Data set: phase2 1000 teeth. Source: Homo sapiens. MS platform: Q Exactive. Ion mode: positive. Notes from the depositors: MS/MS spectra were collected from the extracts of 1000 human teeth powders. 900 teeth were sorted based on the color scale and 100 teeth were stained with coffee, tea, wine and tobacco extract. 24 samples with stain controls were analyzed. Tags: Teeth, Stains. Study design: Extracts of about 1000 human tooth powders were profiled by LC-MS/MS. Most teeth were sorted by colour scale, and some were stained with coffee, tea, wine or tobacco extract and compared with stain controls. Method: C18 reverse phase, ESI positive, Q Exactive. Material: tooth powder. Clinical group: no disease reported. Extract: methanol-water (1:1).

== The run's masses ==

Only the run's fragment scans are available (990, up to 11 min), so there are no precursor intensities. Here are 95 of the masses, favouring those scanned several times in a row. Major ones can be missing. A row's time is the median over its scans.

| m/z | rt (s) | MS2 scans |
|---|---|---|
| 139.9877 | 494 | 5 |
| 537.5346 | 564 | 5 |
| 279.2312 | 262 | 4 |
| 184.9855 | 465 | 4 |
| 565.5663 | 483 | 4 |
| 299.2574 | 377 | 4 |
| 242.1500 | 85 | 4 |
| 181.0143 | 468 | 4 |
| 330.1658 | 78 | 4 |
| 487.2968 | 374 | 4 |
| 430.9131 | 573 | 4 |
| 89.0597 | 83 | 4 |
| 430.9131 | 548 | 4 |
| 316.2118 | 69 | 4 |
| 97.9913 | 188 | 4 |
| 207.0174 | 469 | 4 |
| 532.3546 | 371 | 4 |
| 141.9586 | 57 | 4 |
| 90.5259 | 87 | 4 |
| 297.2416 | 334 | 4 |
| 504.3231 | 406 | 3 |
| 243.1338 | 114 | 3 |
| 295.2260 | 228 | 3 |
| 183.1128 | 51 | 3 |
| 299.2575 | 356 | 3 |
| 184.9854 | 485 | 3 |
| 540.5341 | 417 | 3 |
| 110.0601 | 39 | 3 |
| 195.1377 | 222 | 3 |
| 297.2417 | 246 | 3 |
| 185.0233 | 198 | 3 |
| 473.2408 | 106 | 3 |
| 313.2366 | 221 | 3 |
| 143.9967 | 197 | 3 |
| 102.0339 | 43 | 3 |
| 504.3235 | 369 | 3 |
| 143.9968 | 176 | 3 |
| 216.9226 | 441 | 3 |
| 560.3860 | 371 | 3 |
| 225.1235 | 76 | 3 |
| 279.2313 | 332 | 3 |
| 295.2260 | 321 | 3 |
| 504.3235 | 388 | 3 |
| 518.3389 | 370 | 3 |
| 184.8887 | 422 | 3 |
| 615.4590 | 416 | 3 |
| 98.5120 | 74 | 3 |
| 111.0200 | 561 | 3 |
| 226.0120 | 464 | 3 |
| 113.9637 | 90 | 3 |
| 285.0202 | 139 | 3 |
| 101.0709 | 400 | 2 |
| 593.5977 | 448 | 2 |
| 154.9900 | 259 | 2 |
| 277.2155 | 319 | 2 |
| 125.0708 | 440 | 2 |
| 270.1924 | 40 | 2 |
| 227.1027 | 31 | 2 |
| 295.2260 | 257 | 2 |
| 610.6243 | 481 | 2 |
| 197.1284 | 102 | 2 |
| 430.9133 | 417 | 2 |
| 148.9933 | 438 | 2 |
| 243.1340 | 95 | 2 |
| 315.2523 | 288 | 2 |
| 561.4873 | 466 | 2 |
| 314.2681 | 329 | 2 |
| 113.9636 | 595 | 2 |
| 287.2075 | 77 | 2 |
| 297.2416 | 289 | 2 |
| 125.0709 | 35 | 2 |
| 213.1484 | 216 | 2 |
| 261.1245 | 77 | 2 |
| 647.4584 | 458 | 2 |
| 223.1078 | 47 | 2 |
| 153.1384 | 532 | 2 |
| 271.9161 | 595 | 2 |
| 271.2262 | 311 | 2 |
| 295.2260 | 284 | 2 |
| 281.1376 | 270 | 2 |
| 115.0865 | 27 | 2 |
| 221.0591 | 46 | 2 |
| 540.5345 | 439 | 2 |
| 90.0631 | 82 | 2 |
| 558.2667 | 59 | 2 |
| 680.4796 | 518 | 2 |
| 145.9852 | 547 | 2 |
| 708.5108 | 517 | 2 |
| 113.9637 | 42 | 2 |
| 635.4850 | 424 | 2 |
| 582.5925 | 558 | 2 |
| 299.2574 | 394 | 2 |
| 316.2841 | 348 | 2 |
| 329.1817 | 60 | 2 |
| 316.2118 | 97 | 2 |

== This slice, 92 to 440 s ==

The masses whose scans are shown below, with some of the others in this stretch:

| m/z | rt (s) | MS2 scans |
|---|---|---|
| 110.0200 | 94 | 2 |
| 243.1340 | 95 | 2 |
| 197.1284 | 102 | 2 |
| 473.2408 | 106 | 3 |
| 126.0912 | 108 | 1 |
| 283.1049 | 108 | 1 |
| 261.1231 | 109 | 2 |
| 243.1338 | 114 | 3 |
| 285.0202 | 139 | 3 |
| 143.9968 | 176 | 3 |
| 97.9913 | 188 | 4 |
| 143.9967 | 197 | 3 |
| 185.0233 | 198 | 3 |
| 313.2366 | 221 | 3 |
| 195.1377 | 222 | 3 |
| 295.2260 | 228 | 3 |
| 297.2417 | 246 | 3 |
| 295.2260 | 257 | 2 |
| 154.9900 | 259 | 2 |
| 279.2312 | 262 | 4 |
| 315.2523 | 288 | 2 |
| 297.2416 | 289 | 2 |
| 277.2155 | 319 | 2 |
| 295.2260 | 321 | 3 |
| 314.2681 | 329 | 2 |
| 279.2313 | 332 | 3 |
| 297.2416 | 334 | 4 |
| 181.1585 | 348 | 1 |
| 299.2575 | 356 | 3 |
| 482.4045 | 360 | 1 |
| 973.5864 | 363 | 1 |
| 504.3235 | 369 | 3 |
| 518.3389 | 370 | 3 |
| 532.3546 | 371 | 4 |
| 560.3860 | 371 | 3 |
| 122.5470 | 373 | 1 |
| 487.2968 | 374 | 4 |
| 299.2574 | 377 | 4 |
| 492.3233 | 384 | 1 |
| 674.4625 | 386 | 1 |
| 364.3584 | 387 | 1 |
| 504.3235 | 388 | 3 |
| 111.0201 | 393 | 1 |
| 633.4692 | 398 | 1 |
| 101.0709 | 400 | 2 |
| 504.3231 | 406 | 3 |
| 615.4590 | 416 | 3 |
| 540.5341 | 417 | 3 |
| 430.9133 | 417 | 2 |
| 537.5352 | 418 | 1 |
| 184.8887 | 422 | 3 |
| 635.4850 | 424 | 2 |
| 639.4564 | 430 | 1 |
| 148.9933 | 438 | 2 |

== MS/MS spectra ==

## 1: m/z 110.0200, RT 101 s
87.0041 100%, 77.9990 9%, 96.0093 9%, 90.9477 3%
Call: Likely inorganic or metal-containing ion. A better scan would help confirm this.

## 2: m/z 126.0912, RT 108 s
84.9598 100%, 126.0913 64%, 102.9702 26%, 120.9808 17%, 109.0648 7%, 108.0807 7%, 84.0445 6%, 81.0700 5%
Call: Composition C7H12NO+; not identified further. Some main peaks are unassigned, so the spectrum may be mixed.

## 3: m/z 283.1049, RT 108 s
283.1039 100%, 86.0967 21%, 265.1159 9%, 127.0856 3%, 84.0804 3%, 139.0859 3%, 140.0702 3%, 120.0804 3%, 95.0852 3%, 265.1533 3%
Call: [M+Na]+ of C14H16N2O3; a weak lead is cyclo(-L-Phe-D-6-Hyp), O=C1C(Cc2ccccc2)N=C(O)C2(O)CCCN12 or something close to it. Class: Carboxylic acids and derivatives. Another ion of the same compound would help confirm this.
Assigned peaks:
84.0804: C5H10N+
86.0967: C5H12N+
95.0852: C7H11+
120.0804: C8H10N+
127.0856: C6H11N2O+
139.0859: C7H11N2O+
140.0702: C7H10NO2+
283.1039: precursor

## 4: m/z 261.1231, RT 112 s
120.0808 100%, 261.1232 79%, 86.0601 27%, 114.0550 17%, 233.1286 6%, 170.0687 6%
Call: Appears at about the same time as scan 3, and together they fit one molecule, C14H16N2O3, as [M+Na]+ there and [M+H]+ here. Going by this scan only: C14H16N2O3, [M+H]+: cyclo(Phe-4-Hyp) or an isomer (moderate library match). O=C1NC(Cc2ccccc2)C(=O)N2CC(O)CC12. Compound class: Carboxylic acids and derivatives.
Assigned peaks:
114.0550: C5H8NO2+
120.0808: C8H10N+
233.1286: C13H17N2O2+ loss of CO
261.1232: precursor

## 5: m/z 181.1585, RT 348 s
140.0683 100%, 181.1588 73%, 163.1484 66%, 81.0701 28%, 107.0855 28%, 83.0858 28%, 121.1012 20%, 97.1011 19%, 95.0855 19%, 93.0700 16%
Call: Composition C12H21O+; not identified further.
Assigned peaks:
81.0701: C6H9+
83.0858: C6H11+ loss of C6H10O
93.0700: C7H9+ loss of C5H12O
95.0855: C7H11+ loss of C5H10O
97.1011: C7H13+ loss of C5H8O
107.0855: C8H11+ loss of C4H10O
121.1012: C9H13+ loss of C3H8O
163.1484: C12H19+ loss of H2O
181.1588: precursor

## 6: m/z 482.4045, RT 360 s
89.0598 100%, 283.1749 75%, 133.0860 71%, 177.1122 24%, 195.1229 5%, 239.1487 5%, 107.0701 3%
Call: C25H56NO7+; most likely C25H52O7 as [M+NH4]+. No structure assigned. Class: Organooxygen compounds.
Assigned peaks:
195.1229: C8H19O5+
239.1487: C10H23O6+
283.1749: C12H27O7+
Structure candidates for C25H52O7 [M+NH4]+, most likely first:
CCCCCCCCCCCCCOCCOCCOCCOCCOCCOCCO: 0.27
CCCCCCCCCCCC(C)OCCOCCOCCOCCOCCOCCO (in silico): 0.08
other: 0.65

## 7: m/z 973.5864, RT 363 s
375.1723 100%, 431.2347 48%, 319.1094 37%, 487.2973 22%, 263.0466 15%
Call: Tentative composition C58H87O8P2+.
Assigned peaks:
263.0466: C13H12O4P+
319.1094: C17H20O4P+
375.1723: C21H28O4P+
431.2347: C25H36O4P+
487.2973: C29H44O4P+

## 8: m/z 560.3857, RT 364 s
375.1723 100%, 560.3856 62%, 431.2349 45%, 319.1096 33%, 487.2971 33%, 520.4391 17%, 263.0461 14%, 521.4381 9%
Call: Tentative formulas, best first: C33H55NO4P+ 0.30.

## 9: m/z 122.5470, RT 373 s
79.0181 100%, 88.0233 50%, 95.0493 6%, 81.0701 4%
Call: No confident match or formula.

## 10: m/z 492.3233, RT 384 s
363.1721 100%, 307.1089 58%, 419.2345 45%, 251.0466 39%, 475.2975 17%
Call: [M+NH4]+ of C28H43O4P; best candidate, uncertain: bis(2,4-ditert-butylphenyl) hydrogen phosphate, CC(C)(C)c1ccc(OP(=O)(O)Oc2ccc(C(C)(C)C)cc2C(C)(C)C)c(C(C)(C)C)c1.
Assigned peaks:
251.0466: C12H12O4P+
307.1089: C16H20O4P+
363.1721: C20H28O4P+
419.2345: C24H36O4P+ loss of C4H11N
475.2975: C28H44O4P+ loss of NH3
Structure candidates for C28H43O4P [M+NH4]+, most likely first:
bis(2,4-ditert-butylphenyl) hydrogen phosphate, CC(C)(C)c1ccc(OP(=O)(O)Oc2ccc(C(C)(C)C)cc2C(C)(C)C)c(C(C)(C)C)c1: 0.64
bis(2,6-ditert-butylphenyl) hydrogen phosphate, CC(C)(C)c1cccc(C(C)(C)C)c1OP(=O)(O)Oc1c(C(C)(C)C)cccc1C(C)(C)C: 0.04
bis(3,5-ditert-butylphenyl) hydrogen phosphate, CC(C)(C)c1cc(OP(=O)(O)Oc2cc(C(C)(C)C)cc(C(C)(C)C)c2)cc(C(C)(C)C)c1: 0.03
other: 0.29

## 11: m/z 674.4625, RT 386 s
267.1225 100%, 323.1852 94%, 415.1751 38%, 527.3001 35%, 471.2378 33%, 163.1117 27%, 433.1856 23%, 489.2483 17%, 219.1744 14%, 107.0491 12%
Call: Likely CC(C)(C)c1cc(CCC(=O)OCC(CO)(CO)COC(=O)CCc2cc(C(C)(C)C)c(O)c(C(C)(C)C)c2)cc(C(C)(C)C)c1O (C39H60O8, [M+NH4]+). Class: Benzene and substituted derivatives.
Assigned peaks:
107.0491: C7H7O+ hydroxybenzyl
163.1117: C11H15O+
219.1744: C15H23O+
267.1225: C14H19O5+
323.1852: C18H27O5+
433.1856: C23H29O8+
489.2483: C27H37O8+
Structure candidates for C39H60O8 [M+NH4]+, most likely first:
CC(C)(C)c1cc(CCC(=O)OCC(CO)(CO)COC(=O)CCc2cc(C(C)(C)C)c(O)c(C(C)(C)C)c2)cc(C(C)(C)C)c1O: 0.77
other: 0.23

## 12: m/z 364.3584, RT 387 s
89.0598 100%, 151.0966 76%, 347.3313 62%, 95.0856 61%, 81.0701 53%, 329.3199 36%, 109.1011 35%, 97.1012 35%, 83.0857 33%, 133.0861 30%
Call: Composition C24H46NO+; not identified further.
Assigned peaks:
81.0701: C6H9+
83.0857: C6H11+
95.0856: C7H11+
97.1012: C7H13+
109.1011: C8H13+
329.3199: C24H41+ loss of H2O + NH3
347.3313: C24H43O+ loss of NH3

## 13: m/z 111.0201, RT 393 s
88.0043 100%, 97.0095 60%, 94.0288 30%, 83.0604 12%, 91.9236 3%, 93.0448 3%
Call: Unassigned.

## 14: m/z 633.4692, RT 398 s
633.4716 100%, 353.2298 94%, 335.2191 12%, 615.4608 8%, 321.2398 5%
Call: C36H66NaO7+; most likely C36H66O7 as [M+Na]+. No structure assigned. Class: Fatty Acyls.
Assigned peaks:
321.2398: C18H34NaO3+
335.2191: C18H32NaO4+
353.2298: C18H34NaO5+
615.4608: C36H64NaO6+ loss of H2O
633.4716: precursor
Structure candidates for C36H66O7 [M+Na]+, most likely first:
CCCCCCC(O)CC=CCCCCCCCC(=O)OOOC(=O)CCCCCCCC=CCC(O)CCCCCC: 0.17
CCCCCC=CCC(O)C(O)CCCCCCCC(=O)OOC(=O)CCCCCCCC=CCC(O)CCCCCC (in silico): 0.13
other: 0.70

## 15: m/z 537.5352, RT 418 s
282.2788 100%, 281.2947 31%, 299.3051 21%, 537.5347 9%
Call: Likely N-[2-(hexadecanoylamino)ethyl]hexadecanamide, CCCCCCCCCCCCCCCC(=O)NCCNC(=O)CCCCCCCCCCCCCCC or a close isomer (C34H68N2O2, [M+H]+). Class: Fatty Acyls.
Assigned peaks:
281.2947: C18H37N2+
282.2788: C18H36NO+
299.3051: C18H39N2O+
537.5347: precursor

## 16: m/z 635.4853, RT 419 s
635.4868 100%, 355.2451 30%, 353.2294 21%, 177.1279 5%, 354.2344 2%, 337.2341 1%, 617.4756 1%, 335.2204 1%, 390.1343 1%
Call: C36H68NaO7+; most likely C36H68O7 as [M+Na]+. No structure assigned.
Assigned peaks:
177.1279: C12H17O+
337.2341: C18H34NaO4+
353.2294: C18H34NaO5+
355.2451: C18H36NaO5+
617.4756: C36H66NaO6+ loss of H2O
635.4868: precursor

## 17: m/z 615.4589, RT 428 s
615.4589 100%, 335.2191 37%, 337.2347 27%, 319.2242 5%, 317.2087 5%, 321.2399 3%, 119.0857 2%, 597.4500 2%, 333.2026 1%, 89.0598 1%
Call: Tentative composition C36H64NaO6+.
Assigned peaks:
119.0857: C9H11+
317.2087: C18H30NaO3+
319.2242: C18H32NaO3+
321.2399: C18H34NaO3+
333.2026: C18H30NaO4+
335.2191: C18H32NaO4+
337.2347: C18H34NaO4+
597.4500: C36H62NaO5+ loss of H2O
615.4589: precursor

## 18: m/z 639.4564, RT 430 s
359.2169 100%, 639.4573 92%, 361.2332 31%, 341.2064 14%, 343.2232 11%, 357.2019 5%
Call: Tentative formulas, best first: C35H63N2O8+ 0.84. If right, neutral C35H62N2O8, [M+H]+. Under C35H63N2O8+: assigned ions: 361.2332 C17H33N2O6+, 359.2169 C17H31N2O6+, 357.2019 C17H29N2O6+, 343.2232 C17H31N2O5+, 341.2064 C17H29N2O5+.

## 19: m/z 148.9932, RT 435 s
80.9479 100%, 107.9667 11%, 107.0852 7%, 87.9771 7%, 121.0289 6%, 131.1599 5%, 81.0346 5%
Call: Likely inorganic or metal-containing ion.

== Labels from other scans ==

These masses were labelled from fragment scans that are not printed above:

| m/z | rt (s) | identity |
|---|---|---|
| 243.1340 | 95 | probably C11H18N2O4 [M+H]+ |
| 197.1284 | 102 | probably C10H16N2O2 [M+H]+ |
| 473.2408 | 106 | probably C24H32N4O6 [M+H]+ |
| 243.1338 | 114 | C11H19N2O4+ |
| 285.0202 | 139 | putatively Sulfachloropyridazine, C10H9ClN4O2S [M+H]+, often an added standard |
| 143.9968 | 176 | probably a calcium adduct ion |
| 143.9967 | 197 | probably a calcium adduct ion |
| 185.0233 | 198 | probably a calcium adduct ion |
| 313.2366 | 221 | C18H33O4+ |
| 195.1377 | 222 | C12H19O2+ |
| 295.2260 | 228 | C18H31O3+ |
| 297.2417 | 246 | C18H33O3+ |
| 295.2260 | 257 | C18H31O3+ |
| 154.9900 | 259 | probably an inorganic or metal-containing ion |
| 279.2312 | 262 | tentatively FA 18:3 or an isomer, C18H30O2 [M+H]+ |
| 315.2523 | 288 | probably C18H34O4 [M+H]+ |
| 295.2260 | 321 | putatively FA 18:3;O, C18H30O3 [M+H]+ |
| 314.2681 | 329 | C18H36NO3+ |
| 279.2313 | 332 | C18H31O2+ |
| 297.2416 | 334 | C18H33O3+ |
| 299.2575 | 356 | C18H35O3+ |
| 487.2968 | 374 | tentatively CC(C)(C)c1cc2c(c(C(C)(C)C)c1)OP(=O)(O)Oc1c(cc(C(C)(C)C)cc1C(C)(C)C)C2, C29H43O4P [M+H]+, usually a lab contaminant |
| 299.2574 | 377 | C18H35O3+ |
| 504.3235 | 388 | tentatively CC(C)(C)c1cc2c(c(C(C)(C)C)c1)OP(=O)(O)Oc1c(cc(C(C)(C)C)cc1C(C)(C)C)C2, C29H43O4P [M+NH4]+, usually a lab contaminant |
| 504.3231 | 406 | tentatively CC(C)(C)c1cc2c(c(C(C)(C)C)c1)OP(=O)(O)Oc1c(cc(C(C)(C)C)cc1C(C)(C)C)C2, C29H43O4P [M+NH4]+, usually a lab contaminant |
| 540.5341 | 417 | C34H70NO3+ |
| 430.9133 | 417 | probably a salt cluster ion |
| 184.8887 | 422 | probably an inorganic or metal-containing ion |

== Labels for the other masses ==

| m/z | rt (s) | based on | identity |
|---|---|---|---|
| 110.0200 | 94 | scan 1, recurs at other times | probably an inorganic or metal-containing ion (perhaps background, or a peak's tail) |
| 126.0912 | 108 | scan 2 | probably C7H12NO+ (the spectrum may be mixed) |
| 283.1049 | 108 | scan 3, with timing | tentatively cyclo(-L-Phe-D-6-Hyp) or an isomer, C14H16N2O3 [M+Na]+, though it may just be [M+Na]+ of the molecule that gives 261.1231 (tentatively cyclo(Phe-4-Hyp) or an isomer) |
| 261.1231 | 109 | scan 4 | tentatively cyclo(Phe-4-Hyp) or an isomer, C14H16N2O3 [M+H]+ |
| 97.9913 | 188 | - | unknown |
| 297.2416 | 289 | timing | probably [M+H-H2O]+ of the molecule that gives 315.2523 (C18H34O4) |
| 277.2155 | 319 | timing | probably [M+H-H2O]+ of the molecule that gives 295.2260 (putatively FA 18:3;O) |
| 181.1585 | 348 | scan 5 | C12H21O+ |
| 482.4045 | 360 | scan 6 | probably C25H52O7 [M+NH4]+ |
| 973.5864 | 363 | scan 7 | tentatively C58H87O8P2+ |
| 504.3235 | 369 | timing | probably [M+NH4]+ of the molecule that gives 487.2968 (C29H43O4P), usually a lab contaminant |
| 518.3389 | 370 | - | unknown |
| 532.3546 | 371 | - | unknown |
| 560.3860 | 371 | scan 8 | unknown |
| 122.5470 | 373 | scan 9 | unknown |
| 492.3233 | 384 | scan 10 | tentatively bis(2,4-ditert-butylphenyl) hydrogen phosphate, C28H43O4P [M+NH4]+, usually a lab contaminant |
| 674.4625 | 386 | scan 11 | likely CC(C)(C)c1cc(CCC(=O)OCC(CO)(CO)COC(=O)CCc2cc(C(C)(C)C)c(O)c(C(C)(C)C)c2)cc(C(C)(C)C)c1O, C39H60O8 [M+NH4]+, usually a lab contaminant |
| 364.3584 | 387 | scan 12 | C24H46NO+ |
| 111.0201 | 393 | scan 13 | unknown |
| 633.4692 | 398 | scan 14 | probably C36H66O7 [M+Na]+ |
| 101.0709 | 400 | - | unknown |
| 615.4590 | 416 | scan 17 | tentatively C36H64NaO6+ |
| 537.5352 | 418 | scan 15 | likely N-[2-(hexadecanoylamino)ethyl]hexadecanamide or an isomer, C34H68N2O2 [M+H]+, usually a lab contaminant |
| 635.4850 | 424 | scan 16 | probably C36H68O7 [M+Na]+ |
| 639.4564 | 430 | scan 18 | unknown |
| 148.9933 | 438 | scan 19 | probably an inorganic or metal-containing ion |

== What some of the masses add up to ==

- At 288 s, 2 masses probably come from one molecule, C18H34O4: 315.2523 [M+H]+ and 297.2416 [M+H-H2O]+.
- At 321 s, 2 masses probably come from one molecule, putatively FA 18:3;O (C18H30O3): 295.2260 [M+H]+ and 277.2155 [M+H-H2O]+.
- At 374 s, 2 masses probably come from one molecule, tentatively CC(C)(C)c1cc2c(c(C(C)(C)C)c1)OP(=O)(O)Oc1c(cc(C(C)(C)C)cc1C(C)(C)C)C2 (C29H43O4P), usually a lab contaminant: 487.2968 [M+H]+ and 504.3235 [M+NH4]+.